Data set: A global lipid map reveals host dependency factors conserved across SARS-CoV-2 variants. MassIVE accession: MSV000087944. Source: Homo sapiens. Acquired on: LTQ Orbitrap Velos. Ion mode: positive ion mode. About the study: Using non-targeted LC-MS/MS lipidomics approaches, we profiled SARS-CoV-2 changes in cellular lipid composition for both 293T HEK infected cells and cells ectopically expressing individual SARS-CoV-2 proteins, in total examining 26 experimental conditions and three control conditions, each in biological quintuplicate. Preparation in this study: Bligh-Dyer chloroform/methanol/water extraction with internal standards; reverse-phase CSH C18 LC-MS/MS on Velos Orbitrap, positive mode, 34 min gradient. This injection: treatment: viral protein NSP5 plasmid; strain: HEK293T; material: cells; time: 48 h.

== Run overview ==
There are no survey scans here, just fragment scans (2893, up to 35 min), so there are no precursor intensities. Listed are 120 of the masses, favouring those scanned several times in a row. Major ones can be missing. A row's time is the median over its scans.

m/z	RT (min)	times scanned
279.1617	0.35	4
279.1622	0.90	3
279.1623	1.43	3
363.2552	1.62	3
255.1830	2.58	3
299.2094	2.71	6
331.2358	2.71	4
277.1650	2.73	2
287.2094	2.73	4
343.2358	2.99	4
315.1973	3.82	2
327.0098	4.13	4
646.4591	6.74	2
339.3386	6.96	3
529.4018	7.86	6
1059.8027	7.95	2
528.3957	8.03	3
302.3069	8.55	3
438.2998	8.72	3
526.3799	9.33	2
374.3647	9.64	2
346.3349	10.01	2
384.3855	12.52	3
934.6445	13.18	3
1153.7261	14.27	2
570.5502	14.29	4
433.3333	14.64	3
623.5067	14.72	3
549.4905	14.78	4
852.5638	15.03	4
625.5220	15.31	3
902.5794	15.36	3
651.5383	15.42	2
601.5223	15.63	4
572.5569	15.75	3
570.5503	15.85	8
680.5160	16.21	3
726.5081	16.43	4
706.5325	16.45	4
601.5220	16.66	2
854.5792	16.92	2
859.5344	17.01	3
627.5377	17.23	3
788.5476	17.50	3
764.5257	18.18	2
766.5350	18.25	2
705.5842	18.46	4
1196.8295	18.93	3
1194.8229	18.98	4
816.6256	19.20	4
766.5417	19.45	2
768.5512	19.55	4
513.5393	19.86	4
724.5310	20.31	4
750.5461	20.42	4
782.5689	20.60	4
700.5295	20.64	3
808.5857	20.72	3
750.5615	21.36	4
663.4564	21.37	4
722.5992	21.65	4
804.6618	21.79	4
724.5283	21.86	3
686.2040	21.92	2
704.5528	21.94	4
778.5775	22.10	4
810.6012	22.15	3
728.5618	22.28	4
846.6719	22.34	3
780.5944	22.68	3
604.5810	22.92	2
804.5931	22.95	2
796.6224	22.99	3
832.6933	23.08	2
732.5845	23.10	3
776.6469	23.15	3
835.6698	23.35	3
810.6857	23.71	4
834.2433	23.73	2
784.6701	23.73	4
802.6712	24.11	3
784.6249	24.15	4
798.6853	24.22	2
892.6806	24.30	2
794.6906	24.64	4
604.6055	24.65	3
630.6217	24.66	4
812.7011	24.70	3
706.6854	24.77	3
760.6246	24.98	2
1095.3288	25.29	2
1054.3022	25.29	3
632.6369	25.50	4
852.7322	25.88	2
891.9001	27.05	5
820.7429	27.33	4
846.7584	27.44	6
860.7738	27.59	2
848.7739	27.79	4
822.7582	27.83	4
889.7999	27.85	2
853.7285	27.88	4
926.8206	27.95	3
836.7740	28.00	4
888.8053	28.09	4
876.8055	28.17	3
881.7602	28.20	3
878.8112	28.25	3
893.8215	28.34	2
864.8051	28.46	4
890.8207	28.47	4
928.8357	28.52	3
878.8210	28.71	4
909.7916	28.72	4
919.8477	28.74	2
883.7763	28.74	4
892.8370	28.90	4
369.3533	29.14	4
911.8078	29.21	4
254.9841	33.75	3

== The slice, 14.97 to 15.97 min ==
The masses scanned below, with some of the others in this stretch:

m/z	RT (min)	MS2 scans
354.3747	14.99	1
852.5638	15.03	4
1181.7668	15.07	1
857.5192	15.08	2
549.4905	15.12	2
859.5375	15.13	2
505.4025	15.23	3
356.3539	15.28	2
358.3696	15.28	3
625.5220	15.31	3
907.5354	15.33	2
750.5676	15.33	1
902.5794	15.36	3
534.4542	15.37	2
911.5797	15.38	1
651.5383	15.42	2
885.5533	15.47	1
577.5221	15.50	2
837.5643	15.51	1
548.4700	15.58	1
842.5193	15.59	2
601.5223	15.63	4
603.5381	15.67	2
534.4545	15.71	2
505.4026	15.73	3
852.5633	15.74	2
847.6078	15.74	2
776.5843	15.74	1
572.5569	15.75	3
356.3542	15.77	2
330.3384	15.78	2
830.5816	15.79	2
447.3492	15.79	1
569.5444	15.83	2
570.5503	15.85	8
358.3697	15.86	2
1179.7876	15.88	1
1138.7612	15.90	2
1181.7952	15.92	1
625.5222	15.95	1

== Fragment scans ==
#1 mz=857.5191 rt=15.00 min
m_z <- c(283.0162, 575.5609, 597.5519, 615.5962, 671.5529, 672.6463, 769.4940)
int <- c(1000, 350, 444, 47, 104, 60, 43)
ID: Likely the lipid PI 34:2 (C43H79O13P, [M+Na]+). This scan alone may not settle the call.

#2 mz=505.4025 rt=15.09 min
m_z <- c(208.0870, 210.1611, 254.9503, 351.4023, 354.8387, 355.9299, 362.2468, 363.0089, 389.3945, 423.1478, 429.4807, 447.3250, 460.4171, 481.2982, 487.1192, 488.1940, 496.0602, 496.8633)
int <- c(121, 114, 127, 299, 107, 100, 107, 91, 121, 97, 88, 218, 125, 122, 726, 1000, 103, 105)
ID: Tentative composition C30H53N2O4+. This scan alone may not settle the call. Some main peaks are unassigned, so the spectrum may be mixed.

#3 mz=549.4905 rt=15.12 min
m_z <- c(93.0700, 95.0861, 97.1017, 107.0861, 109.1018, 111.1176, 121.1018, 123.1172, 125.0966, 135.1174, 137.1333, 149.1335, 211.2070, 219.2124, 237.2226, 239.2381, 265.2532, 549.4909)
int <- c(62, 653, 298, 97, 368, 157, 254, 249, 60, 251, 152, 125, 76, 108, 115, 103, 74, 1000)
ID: Ion formula C35H65O4+; adduct and structure open. Likely class: Glycerolipids.
Annotated peaks: 93.0700: C7H9+; 95.0861: C7H11+; 97.1017: C7H13+; 107.0861: C8H11+; 109.1018: C8H13+; 111.1176: C8H15+; 121.1018: C9H13+; 123.1172: C9H15+; 125.0966: C8H13O+; 135.1174: C10H15+; 137.1333: C10H17+; 149.1335: C11H17+; 211.2070: C14H27O+; 219.2124: C16H27+; 237.2226: C16H29O+; 239.2381: C16H31O+; 265.2532: C18H33O+; 549.4909: precursor

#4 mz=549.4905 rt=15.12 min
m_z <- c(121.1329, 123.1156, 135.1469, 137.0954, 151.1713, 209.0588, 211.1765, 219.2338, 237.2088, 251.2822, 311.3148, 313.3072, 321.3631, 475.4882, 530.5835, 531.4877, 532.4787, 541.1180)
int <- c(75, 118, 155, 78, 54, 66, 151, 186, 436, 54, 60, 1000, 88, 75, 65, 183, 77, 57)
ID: Ion formula C35H65O4+; adduct and structure open. This scan alone may not settle the call.

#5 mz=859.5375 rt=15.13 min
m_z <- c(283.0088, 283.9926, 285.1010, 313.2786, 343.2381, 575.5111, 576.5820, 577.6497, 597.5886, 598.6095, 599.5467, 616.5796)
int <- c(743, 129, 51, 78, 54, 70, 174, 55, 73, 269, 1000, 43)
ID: Tentative composition C45H80O13P+. This scan alone may not settle the call.

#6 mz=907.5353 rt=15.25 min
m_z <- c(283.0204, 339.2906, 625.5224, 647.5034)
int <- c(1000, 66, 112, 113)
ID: Ion C47H81NaO13P+, likely [M+Na]+ of C47H81O13P; structure open. Likely class: Glycerophospholipids.
Annotated peaks: 283.0204: C6H13NaO9P+; 339.2906: C21H39O3+; 625.5224: C41H69O4+

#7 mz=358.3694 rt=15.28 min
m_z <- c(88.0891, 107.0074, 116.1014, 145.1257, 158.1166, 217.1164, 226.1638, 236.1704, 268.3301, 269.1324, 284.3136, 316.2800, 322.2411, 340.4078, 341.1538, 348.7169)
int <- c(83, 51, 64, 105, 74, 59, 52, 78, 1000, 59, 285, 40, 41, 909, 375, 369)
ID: Tentative composition C22H48NO2+.

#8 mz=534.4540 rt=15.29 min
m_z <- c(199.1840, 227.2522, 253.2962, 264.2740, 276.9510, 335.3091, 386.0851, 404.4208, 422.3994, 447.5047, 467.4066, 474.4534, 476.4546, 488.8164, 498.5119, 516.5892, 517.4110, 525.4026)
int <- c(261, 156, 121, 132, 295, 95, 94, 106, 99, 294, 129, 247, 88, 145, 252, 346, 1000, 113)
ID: Tentative composition C33H60NO4+. Some main peaks are unassigned, so the spectrum may be mixed.

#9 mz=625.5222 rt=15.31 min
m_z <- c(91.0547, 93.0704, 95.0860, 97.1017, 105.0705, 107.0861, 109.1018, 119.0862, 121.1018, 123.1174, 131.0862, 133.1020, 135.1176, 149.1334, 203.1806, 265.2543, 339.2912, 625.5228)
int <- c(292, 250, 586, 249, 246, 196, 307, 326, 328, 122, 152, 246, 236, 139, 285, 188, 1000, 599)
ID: Ion C41H69O4+, likely [M+H-H2O]+ of C41H70O5; structure open. Likely class: Glycerolipids.
Annotated peaks: 91.0547: C7H7+; 93.0704: C7H9+; 95.0860: C7H11+; 97.1017: C7H13+; 105.0705: C8H9+; 107.0861: C8H11+; 109.1018: C8H13+; 119.0862: C9H11+; 121.1018: C9H13+; 123.1174: C9H15+; 131.0862: C10H11+; 133.1020: C10H13+; 135.1176: C10H15+; 149.1334: C11H17+; 203.1806: C15H23+; 265.2543: C18H33O+; 339.2912: C21H39O3+; 625.5228: precursor

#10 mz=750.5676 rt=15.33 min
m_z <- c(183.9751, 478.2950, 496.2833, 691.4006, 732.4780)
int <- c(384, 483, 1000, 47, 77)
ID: Tentative composition C40H81NO9P+. This scan alone may not settle the call.
Annotated peaks: 478.2950: C23H45NO7P+

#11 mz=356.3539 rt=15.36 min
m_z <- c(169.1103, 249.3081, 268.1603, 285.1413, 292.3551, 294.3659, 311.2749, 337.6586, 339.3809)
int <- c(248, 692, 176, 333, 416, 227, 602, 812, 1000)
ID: Tentative composition C22H46NO2+. Some main peaks are unassigned, so the spectrum may be mixed.

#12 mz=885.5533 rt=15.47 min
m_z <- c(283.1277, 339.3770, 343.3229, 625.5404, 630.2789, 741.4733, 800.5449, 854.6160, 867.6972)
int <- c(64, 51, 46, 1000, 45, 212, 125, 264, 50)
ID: Tentative composition C47H82O13P+. This scan alone may not settle the call.

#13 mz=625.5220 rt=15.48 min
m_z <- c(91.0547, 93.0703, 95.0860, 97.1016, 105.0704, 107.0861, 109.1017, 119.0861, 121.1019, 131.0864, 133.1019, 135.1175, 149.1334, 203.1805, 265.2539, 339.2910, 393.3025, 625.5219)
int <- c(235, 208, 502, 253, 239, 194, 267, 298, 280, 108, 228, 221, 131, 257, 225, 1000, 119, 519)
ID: Ion C41H69O4+, likely [M+H-H2O]+ of C41H70O5; structure open.
Annotated peaks: 91.0547: C7H7+; 93.0703: C7H9+; 95.0860: C7H11+; 97.1016: C7H13+; 105.0704: C8H9+; 107.0861: C8H11+; 109.1017: C8H13+; 119.0861: C9H11+; 121.1019: C9H13+; 131.0864: C10H11+; 133.1019: C10H13+; 135.1175: C10H15+; 149.1334: C11H17+; 203.1805: C15H23+; 265.2539: C18H33O+; 339.2910: C21H39O3+; 393.3025: C24H41O4+; 625.5219: precursor

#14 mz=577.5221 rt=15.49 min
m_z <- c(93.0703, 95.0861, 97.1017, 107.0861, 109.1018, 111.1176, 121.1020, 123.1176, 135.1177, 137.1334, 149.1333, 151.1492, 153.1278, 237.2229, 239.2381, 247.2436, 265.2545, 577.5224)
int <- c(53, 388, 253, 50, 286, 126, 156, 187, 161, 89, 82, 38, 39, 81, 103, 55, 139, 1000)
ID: Ion formula C37H69O4+; adduct and structure open.
Annotated peaks: 93.0703: C7H9+; 95.0861: C7H11+; 97.1017: C7H13+; 107.0861: C8H11+; 109.1018: C8H13+; 111.1176: C8H15+; 121.1020: C9H13+; 123.1176: C9H15+; 135.1177: C10H15+; 137.1334: C10H17+; 149.1333: C11H17+; 151.1492: C11H19+; 153.1278: C10H17O+; 237.2229: C16H29O+; 239.2381: C16H31O+; 247.2436: C18H31+; 265.2545: C18H33O+; 577.5224: precursor

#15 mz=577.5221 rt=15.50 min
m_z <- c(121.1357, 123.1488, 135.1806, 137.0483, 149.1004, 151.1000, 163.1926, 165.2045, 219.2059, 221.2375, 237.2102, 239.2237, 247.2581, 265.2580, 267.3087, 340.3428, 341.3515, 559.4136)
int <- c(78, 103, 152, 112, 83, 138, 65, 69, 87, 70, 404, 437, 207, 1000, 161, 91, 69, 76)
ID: Tentative composition C37H69O4+. This scan alone may not settle the call. Some main peaks are unassigned, so the spectrum may be mixed.

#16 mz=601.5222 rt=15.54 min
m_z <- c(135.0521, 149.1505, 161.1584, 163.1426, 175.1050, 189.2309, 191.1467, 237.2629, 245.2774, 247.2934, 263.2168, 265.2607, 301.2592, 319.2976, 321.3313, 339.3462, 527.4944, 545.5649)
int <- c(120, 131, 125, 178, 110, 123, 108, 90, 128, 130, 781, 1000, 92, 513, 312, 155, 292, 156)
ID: Tentative composition C39H69O4+. This scan alone may not settle the call. Some main peaks are unassigned, so the spectrum may be mixed.

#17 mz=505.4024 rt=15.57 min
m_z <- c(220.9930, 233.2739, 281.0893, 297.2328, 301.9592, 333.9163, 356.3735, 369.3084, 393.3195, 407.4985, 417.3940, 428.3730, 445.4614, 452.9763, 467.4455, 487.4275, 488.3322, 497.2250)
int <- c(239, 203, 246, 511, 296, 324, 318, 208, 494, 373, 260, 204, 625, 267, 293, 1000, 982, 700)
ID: Tentative composition C30H53N2O4+. This scan alone may not settle the call. Some main peaks are unassigned, so the spectrum may be mixed.

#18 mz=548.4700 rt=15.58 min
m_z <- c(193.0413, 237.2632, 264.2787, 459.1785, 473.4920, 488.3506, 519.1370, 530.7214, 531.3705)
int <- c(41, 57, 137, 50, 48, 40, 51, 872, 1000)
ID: Tentative composition C34H62NO4+. This scan alone may not settle the call. Some main peaks are unassigned, so the spectrum may be mixed.

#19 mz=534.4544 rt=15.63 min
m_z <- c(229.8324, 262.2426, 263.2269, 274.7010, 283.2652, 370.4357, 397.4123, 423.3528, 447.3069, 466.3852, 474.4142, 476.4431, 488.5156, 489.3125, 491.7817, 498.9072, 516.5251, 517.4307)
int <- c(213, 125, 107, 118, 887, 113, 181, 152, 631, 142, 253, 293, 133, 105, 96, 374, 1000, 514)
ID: Tentative composition C33H60NO4+. Some main peaks are unassigned, so the spectrum may be mixed.

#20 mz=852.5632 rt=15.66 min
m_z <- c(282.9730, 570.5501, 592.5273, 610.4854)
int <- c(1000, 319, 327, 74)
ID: Tentative composition C43H83NO13P+. This scan alone may not settle the call.
Annotated peaks: 570.5501: C35H72NO4+; 610.4854: C32H69NO7P+

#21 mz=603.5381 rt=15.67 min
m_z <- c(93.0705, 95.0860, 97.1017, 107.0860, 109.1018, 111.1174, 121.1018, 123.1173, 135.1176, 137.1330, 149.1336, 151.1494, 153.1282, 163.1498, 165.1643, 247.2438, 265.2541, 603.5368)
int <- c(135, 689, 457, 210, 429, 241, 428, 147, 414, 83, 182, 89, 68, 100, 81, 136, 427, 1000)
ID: Ion C39H71O4+, likely [M+H-H2O]+ of C39H72O5; structure open. Likely class: Glycerolipids.
Annotated peaks: 93.0705: C7H9+; 95.0860: C7H11+; 97.1017: C7H13+; 107.0860: C8H11+; 109.1018: C8H13+; 111.1174: C8H15+; 121.1018: C9H13+; 123.1173: C9H15+; 135.1176: C10H15+; 137.1330: C10H17+; 149.1336: C11H17+; 151.1494: C11H19+; 153.1282: C10H17O+; 163.1498: C12H19+; 165.1643: C12H21+; 247.2438: C18H31+; 265.2541: C18H33O+; 603.5368: precursor

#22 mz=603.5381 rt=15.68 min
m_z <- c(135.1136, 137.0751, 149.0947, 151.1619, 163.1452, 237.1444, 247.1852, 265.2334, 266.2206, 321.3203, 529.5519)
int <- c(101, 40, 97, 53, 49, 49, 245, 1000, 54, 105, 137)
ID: Ion formula C39H71O4+; adduct and structure open. This scan alone may not settle the call. Some main peaks are unassigned, so the spectrum may be mixed.

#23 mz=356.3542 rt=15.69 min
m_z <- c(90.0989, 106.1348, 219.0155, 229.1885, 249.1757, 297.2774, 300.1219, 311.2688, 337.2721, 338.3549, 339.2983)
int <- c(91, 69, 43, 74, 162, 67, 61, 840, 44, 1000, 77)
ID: Tentative composition C22H46NO2+. Some main peaks are unassigned, so the spectrum may be mixed.

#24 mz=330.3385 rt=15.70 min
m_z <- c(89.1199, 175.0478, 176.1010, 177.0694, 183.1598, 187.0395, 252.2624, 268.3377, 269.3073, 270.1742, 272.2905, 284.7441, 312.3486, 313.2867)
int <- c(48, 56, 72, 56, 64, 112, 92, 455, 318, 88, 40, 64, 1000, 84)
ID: Tentative composition C20H44NO2+. Some main peaks are unassigned, so the spectrum may be mixed.

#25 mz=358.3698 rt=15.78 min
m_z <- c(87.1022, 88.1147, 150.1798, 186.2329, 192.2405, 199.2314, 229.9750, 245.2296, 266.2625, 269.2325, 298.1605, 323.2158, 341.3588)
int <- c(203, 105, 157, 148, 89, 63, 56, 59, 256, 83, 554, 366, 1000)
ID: Tentative composition C22H48NO2+. Some main peaks are unassigned, so the spectrum may be mixed.

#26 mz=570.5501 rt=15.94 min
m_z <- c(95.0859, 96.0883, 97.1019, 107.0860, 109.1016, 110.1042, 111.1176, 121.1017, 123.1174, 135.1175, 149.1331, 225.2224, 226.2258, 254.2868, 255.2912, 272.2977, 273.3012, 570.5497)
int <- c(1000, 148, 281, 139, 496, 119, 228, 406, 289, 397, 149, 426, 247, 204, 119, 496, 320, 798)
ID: Fragments with one fitting formula: 149.1331 C11H17+, 135.1175 C10H15+, 123.1174 C9H15+, 121.1017 C9H13+, 111.1176 C8H15+, 109.1016 C8H13+, 107.0860 C8H11+, 97.1019 C7H13+, 95.0859 C7H11+.

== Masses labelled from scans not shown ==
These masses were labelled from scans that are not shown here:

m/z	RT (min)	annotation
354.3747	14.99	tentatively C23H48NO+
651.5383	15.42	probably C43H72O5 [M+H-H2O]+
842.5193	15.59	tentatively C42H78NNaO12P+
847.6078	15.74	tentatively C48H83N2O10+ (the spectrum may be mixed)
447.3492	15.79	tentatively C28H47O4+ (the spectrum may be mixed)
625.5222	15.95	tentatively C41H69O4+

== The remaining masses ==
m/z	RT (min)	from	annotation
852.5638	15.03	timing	probably [M+NH4]+ of the molecule that gives 857.5192 (likely PI 34:2)
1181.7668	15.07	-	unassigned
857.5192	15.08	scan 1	likely PI 34:2, C43H79O13P [M+Na]+
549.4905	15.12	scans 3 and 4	C35H65O4+
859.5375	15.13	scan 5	tentatively C45H80O13P+
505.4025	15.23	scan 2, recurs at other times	tentatively C30H53N2O4+ (the spectrum may be mixed) (perhaps background, or a peak's tail)
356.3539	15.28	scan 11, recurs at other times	tentatively C22H46NO2+ (the spectrum may be mixed) (perhaps background, or a peak's tail)
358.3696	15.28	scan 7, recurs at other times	tentatively C22H48NO2+ (perhaps background, or a peak's tail)
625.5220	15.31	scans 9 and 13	probably C41H70O5 [M+H-H2O]+
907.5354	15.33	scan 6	probably C47H81O13P [M+Na]+
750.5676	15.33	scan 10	tentatively C40H81NO9P+
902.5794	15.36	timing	probably [M+NH4]+ of the molecule that gives 907.5354 (C47H81O13P)
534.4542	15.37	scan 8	tentatively C33H60NO4+ (the spectrum may be mixed)
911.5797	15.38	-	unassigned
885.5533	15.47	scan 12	tentatively C47H82O13P+
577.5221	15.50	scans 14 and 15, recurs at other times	C37H69O4+ (perhaps background, or a peak's tail)
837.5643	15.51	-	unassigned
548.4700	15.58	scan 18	tentatively C34H62NO4+ (the spectrum may be mixed)
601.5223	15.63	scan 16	tentatively C39H69O4+ (the spectrum may be mixed)
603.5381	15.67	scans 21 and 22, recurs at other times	probably C39H72O5 [M+H-H2O]+ (perhaps background, or a peak's tail)
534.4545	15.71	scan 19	tentatively C33H60NO4+ (the spectrum may be mixed)
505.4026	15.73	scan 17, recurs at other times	tentatively C30H53N2O4+ (the spectrum may be mixed) (perhaps background, or a peak's tail)
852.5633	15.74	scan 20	tentatively C43H83NO13P+
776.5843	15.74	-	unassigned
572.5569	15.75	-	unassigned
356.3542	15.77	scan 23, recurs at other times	tentatively C22H46NO2+ (the spectrum may be mixed) (perhaps background, or a peak's tail)
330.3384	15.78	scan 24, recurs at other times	tentatively C20H44NO2+ (the spectrum may be mixed) (perhaps background, or a peak's tail)
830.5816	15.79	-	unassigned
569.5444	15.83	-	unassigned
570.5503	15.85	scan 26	unassigned
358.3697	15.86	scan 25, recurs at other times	tentatively C22H48NO2+ (the spectrum may be mixed) (perhaps background, or a peak's tail)
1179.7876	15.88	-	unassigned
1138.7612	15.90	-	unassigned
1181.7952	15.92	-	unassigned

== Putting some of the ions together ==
- At 15.08 min, 2 masses probably come from one molecule, likely PI 34:2 (C43H79O13P): 857.5192 [M+Na]+ and 852.5638 [M+NH4]+.
- At 15.33 min, 2 masses probably come from one molecule, C47H81O13P: 907.5354 [M+Na]+ and 902.5794 [M+NH4]+.